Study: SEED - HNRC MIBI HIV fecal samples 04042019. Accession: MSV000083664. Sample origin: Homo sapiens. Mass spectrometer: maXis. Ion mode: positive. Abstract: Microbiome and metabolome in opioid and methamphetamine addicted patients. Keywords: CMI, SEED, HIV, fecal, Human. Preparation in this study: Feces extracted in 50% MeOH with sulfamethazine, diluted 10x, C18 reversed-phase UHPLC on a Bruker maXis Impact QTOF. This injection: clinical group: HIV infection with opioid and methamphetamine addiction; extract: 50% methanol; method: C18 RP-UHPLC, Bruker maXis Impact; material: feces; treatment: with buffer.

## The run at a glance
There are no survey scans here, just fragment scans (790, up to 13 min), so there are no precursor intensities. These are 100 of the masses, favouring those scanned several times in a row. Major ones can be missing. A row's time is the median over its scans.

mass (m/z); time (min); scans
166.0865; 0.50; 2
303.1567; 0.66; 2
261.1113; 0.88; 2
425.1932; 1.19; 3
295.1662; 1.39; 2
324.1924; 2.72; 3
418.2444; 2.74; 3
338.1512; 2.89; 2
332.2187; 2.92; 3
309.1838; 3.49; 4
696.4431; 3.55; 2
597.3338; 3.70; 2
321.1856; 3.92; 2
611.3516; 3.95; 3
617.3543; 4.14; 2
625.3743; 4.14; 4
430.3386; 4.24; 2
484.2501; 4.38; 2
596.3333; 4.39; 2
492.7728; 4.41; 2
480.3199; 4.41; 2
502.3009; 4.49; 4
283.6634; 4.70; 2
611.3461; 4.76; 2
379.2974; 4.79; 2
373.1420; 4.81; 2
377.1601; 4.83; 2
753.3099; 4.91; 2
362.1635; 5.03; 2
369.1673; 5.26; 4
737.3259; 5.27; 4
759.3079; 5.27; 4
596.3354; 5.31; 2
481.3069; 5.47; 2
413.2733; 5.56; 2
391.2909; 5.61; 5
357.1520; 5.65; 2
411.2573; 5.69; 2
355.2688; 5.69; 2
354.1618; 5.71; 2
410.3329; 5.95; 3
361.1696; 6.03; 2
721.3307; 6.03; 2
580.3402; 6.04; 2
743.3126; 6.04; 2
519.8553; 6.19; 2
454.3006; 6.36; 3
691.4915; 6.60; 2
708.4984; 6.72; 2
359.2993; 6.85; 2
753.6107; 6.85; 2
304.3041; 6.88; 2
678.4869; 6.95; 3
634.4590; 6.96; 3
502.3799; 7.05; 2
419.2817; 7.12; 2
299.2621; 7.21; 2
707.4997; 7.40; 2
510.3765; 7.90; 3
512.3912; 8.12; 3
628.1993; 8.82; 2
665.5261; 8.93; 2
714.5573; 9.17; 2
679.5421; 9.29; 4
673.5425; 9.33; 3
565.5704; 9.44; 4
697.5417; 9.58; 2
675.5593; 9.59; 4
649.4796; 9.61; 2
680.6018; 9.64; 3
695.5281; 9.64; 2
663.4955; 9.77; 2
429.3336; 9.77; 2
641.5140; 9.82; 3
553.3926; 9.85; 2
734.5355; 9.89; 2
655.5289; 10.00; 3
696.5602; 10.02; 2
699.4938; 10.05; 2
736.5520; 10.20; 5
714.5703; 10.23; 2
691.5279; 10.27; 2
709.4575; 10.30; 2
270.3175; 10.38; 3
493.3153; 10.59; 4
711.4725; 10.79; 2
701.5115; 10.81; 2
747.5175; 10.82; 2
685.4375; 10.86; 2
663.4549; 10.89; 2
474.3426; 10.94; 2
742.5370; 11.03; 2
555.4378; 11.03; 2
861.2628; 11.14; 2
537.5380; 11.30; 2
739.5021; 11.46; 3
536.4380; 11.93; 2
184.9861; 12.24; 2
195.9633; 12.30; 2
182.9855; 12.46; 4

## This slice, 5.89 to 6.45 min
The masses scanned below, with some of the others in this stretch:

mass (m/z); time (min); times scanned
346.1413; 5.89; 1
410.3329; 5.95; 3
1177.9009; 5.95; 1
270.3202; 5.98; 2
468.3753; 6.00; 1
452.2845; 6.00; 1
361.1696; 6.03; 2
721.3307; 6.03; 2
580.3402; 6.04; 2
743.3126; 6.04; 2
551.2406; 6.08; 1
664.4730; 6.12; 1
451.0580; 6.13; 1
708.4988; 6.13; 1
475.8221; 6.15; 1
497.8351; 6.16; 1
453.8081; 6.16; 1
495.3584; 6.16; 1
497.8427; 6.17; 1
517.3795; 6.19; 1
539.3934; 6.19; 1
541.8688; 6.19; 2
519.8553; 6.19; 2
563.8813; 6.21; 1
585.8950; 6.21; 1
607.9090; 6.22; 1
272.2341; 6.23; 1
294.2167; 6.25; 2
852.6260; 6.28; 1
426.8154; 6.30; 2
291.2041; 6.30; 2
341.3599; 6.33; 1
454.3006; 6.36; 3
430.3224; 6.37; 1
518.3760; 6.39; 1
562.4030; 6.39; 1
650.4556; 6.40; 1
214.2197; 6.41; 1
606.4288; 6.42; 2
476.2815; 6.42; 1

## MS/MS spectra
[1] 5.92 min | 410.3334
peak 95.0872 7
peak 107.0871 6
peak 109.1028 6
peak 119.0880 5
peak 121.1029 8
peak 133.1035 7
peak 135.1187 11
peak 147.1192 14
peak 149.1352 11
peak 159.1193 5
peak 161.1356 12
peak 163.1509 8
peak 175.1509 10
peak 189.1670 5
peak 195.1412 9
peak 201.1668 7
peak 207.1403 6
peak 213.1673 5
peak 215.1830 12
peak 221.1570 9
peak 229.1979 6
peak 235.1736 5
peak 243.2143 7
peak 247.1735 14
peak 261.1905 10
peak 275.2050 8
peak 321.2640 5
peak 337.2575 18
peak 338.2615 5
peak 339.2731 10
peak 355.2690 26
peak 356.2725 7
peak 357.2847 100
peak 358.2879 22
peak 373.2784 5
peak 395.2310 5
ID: Small ions: 135.1187 C10H15+, 121.1029 C9H13+, 109.1028 C8H13+, 107.0871 C8H11+, 95.0872 C7H11+.

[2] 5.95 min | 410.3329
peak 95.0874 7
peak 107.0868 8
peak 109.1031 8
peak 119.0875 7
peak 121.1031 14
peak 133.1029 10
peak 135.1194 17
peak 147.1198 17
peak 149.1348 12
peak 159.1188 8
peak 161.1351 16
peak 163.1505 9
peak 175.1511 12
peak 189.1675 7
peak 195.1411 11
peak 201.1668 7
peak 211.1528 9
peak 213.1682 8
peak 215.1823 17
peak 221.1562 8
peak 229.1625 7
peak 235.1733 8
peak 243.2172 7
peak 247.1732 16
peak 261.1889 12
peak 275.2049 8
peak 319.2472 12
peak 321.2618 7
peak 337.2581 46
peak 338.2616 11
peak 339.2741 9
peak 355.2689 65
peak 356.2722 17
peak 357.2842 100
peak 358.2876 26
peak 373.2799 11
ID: Small ions: 133.1029 C10H13+, 121.1031 C9H13+, 109.1031 C8H13+, 107.0868 C8H11+, 95.0874 C7H11+.

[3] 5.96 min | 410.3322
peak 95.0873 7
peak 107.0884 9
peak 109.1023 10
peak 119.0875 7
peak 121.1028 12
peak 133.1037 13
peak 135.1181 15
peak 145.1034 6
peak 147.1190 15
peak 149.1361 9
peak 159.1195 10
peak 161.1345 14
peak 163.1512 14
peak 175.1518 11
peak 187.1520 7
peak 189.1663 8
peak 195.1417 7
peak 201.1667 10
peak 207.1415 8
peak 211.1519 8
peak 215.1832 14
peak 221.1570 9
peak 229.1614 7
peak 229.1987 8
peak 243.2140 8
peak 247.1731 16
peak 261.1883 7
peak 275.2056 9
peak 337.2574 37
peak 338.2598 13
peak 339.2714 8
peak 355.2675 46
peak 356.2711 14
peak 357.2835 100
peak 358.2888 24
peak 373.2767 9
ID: Small ions: 135.1181 C10H15+, 121.1028 C9H13+, 109.1023 C8H13+, 95.0873 C7H11+.

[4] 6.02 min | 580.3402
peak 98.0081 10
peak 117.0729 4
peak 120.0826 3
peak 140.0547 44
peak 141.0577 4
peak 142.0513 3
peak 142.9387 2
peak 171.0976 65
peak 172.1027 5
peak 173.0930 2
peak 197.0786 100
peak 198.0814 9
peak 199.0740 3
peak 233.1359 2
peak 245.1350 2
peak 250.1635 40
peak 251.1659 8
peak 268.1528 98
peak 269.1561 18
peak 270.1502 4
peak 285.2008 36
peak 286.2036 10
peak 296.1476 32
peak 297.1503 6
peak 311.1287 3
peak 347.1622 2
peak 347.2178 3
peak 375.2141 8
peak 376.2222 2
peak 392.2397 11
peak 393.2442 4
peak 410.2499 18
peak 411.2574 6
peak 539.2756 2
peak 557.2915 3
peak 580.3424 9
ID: The ion is C32H46N5O3S+. Likely class: Carboxylic acids and derivatives.
Peak assignments: 140.0547 C7H10NS+; 250.1635 C15H24NS+; 285.2008 C15H29N2OS+; 296.1476 C19H22NS+

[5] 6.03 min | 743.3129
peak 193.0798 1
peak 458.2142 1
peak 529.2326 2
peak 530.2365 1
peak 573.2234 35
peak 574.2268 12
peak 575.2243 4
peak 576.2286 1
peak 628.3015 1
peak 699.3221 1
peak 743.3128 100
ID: Formula candidates: C35H51O17+ 0.25.

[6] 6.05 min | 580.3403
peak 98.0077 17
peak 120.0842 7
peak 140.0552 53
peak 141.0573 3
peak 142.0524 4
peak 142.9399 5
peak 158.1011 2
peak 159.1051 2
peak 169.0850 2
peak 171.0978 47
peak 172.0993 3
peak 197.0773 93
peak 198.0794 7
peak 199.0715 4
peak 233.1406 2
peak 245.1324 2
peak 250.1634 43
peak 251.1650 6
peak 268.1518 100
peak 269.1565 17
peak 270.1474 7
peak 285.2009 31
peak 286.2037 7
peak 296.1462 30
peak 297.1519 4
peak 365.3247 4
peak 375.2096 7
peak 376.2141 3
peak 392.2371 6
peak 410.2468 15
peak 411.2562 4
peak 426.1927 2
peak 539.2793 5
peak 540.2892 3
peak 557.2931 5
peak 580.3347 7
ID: [M+H]+ of C32H45N5O3S; a weak lead is CC(C)c1nc(CN(C)C(=O)NC(C(=O)NC(Cc2ccccc2)CC(O)C(N)Cc2ccccc2)C(C)C)cs1 or something close to it.
Possible structures for C32H45N5O3S [M+H]+ (probability): CC(C)c1nc(CN(C)C(=O)NC(C(=O)NC(Cc2ccccc2)CC(O)C(N)Cc2ccccc2)C(C)C)cs1: 0.46; none of these: 0.54
Peak assignments: 98.0077 C4H4NS+; 120.0842 C5H14NS+; 250.1634 C15H24NS+; 285.2009 C15H29N2OS+; 365.3247 C27H41+; 580.3347 C32H46N5O3S+ (precursor)

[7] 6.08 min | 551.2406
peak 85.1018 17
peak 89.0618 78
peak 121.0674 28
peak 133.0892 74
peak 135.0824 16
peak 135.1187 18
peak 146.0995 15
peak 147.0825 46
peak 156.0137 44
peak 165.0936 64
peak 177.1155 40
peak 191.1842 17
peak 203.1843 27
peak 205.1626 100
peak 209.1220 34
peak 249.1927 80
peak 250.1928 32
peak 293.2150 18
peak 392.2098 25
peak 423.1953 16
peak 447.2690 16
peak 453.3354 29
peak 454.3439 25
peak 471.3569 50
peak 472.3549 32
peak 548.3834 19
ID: Small ions: 135.1187 C10H15+, 85.1018 C6H13+.

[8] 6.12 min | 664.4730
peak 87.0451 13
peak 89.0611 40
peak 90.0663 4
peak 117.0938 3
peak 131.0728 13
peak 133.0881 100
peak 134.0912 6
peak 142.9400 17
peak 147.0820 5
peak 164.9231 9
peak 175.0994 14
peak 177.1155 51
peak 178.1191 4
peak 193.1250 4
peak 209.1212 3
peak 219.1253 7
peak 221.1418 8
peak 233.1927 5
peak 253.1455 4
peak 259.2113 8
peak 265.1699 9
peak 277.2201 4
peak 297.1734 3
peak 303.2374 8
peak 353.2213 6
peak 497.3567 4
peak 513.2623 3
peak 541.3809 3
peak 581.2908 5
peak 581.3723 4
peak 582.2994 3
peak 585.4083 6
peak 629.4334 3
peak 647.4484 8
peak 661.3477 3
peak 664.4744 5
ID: Best ion formula, uncertain: C34H66NO11+.
Peak assignments: 87.0451 C4H7O2+; 89.0611 C4H9O2+; 147.0820 C10H11O+; 219.1253 C10H19O5+; 233.1927 C16H25O+

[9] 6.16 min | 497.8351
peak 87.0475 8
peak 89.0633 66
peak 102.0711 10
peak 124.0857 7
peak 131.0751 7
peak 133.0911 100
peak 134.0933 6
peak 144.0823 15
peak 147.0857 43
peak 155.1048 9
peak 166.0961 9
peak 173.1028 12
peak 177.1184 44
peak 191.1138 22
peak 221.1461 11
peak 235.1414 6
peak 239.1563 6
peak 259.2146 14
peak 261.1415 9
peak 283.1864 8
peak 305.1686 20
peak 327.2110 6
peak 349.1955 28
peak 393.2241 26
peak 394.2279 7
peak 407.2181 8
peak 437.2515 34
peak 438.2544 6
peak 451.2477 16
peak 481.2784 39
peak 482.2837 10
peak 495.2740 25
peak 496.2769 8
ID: Small ions: 173.1028 C6H13N4O2+, 144.0823 C10H10N+.

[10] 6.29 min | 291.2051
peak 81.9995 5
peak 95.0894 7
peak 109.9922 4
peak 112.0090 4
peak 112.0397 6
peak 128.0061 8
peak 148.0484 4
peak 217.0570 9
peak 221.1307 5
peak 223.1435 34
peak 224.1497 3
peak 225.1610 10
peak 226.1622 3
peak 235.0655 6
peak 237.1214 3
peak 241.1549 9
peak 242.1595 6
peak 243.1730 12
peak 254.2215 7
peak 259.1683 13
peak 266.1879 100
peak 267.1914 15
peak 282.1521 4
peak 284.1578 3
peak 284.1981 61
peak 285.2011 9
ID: Losses from the precursor: C5H8 to 223.1435. Small ions: 112.0397 C5H6NO2+.

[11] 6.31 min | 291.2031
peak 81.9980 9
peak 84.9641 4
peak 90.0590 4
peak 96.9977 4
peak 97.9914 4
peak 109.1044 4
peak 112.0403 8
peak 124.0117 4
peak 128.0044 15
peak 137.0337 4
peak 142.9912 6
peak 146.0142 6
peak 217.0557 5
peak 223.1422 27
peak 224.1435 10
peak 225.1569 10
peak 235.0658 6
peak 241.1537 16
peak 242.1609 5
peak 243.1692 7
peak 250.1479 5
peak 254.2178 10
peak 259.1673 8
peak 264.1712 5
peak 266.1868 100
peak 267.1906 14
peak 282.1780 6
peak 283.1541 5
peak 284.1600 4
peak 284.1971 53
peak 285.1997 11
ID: Losses from the precursor: C5H8 to 223.1422. Small ions: 112.0403 C5H6NO2+.

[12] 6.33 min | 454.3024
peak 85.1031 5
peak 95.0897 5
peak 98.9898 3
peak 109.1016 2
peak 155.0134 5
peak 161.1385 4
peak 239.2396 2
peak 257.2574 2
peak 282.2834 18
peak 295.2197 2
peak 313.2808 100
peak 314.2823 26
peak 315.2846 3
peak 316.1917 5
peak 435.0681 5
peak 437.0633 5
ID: Best ion formula, uncertain: C22H42N2NaO6+. The selected precursor is its M+1 isotope peak.

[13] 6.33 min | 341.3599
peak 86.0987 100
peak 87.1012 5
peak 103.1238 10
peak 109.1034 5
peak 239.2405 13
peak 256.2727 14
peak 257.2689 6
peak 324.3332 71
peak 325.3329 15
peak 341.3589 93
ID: Losses from the precursor: NH3 to 324.3332. Small ions: 103.1238 C5H15N2+.

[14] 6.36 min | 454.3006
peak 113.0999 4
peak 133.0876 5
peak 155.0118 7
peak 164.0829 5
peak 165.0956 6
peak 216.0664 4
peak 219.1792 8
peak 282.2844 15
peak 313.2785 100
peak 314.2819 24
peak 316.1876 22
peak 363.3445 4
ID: Best ion formula, uncertain: C22H42N2NaO6+. The selected precursor is its M+1 isotope peak.

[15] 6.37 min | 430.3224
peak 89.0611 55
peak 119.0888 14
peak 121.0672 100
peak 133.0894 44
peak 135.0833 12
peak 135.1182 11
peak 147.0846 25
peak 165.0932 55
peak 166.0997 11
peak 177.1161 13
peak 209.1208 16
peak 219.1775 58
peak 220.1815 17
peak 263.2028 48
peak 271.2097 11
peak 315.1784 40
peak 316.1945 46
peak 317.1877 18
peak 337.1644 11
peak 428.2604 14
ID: Small ions: 135.1182 C10H15+, 89.0611 C4H9O2+. Possible markers: 89.0611 (polyethylene glycol unit).

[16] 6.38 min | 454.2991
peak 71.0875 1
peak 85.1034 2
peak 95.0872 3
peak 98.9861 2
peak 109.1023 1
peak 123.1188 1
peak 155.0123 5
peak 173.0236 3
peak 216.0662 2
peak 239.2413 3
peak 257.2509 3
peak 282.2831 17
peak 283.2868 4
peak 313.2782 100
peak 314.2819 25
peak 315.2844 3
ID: The ion is C21H45NO7P+. Some main peaks are unassigned, so the spectrum may be mixed.

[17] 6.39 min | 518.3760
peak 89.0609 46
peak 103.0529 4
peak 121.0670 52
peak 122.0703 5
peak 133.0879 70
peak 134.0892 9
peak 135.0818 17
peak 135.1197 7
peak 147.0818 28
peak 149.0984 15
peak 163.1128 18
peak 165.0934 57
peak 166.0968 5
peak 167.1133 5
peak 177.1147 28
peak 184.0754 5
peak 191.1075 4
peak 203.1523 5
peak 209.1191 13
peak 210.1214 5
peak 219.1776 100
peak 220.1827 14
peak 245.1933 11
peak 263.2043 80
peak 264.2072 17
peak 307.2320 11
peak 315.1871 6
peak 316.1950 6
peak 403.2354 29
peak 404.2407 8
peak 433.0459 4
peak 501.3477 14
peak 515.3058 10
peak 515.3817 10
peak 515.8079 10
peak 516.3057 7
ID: Losses from the precursor: NH3 to 501.3477. Small ions: 89.0609 C4H9O2+. Possible markers: 89.0609 (polyethylene glycol unit).

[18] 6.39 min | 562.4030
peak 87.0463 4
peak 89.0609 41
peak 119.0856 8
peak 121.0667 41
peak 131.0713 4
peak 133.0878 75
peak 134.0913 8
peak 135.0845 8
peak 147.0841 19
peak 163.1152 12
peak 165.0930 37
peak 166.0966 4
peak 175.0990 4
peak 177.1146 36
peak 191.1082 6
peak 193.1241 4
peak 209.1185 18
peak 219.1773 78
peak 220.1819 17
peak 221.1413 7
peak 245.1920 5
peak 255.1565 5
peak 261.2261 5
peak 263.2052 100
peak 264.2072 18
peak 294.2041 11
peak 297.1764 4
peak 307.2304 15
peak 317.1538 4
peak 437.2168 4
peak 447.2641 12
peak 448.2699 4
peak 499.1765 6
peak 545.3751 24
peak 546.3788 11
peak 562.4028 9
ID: Losses from the precursor: NH3 to 545.3751. Small ions: 89.0609 C4H9O2+. Possible markers: 89.0609 (polyethylene glycol unit).

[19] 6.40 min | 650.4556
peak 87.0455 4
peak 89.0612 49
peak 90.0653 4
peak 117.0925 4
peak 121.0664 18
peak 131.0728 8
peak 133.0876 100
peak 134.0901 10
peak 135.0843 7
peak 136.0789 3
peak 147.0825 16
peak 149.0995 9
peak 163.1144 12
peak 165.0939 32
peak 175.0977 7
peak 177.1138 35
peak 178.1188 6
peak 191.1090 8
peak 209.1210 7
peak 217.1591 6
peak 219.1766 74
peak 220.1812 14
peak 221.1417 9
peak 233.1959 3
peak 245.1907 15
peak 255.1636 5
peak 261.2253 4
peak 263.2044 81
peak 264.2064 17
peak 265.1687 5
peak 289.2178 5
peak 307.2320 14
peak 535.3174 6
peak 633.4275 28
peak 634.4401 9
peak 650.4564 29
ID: Likely formula C33H60O11 ([M+NH4]+, ion C33H64NO11+). This scan alone may not settle the call.
Peak assignments: 89.0612 C4H9O2+; 121.0664 C8H9O+; 133.0876 C6H13O3+; 147.0825 C10H11O+; 175.0977 C8H15O4+; 177.1138 C8H17O4+; 191.1090 C12H15O2+; 217.1591 C15H21O+; 219.1766 C15H23O+; 245.1907 C17H25O+; 289.2178 C19H29O2+; 535.3174 C26H47O11+; 633.4275 C33H61O11+ (NH3 lost); 650.4564 C33H64NO11+ (precursor)

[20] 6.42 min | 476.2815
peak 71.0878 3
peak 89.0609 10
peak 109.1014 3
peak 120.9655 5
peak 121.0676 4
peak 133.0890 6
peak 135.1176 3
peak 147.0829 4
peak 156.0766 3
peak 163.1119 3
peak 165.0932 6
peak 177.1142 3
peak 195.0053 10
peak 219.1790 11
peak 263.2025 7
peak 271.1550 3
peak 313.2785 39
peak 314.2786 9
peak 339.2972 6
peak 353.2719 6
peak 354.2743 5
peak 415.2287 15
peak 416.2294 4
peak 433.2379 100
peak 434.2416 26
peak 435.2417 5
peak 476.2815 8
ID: Probably LPE 16:0, C21H44NO7P, as [M+Na]+.
Peak assignments: 89.0609 C4H9O2+; 165.0932 C10H13O2+; 433.2379 C19H39NaO7P+ (C2H5N lost); 476.2815 C21H44NNaO7P+ (precursor)

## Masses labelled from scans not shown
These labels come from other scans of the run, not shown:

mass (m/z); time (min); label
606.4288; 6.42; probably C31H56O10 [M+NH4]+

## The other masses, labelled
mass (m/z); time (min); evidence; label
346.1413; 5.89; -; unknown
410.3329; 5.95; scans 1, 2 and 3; unknown
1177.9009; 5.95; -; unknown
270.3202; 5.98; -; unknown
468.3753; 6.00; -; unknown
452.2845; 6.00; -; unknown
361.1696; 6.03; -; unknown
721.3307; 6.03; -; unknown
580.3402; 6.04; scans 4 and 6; tentatively CC(C)c1nc(CN(C)C(=O)NC(C(=O)NC(Cc2ccccc2)CC(O)C(N)Cc2ccccc2)C(C)C)cs1 or an isomer, C32H45N5O3S [M+H]+
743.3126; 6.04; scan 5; unknown
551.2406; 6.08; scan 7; unknown
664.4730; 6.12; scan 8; tentatively C34H66NO11+
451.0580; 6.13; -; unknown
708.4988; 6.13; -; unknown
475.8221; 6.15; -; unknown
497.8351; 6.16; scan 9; unknown
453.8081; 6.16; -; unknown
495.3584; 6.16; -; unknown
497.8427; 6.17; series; likely a PEG-type polymer or detergent, in a series 44.026 Da apart in neutral mass
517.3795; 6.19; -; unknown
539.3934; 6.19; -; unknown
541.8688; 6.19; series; likely a PEG-type polymer or detergent, in a series 44.026 Da apart in neutral mass
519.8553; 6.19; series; likely a PEG-type polymer or detergent, in a series 44.026 Da apart in neutral mass
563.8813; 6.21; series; likely a PEG-type polymer or detergent, in a series 44.026 Da apart in neutral mass
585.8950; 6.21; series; likely a PEG-type polymer or detergent, in a series 44.026 Da apart in neutral mass
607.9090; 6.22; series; likely a PEG-type polymer or detergent, in a series 44.026 Da apart in neutral mass
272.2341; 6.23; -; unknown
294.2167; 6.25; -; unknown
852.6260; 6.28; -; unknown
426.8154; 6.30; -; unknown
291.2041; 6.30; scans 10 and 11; unknown
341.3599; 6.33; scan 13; unknown
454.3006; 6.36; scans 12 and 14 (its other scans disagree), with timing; probably [M+H]+ of the molecule that gives 476.2815 (likely LPE 16:0)
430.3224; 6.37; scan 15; unknown
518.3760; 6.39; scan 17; unknown
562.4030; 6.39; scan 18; unknown
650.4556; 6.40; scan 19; probably C33H60O11 [M+NH4]+
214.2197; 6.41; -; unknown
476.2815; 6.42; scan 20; likely LPE 16:0, C21H44NO7P [M+Na]+

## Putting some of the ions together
- At 6.42 min, 2 masses probably come from one molecule, likely LPE 16:0 (C21H44NO7P): 476.2815 [M+Na]+ and 454.3006 [M+H]+.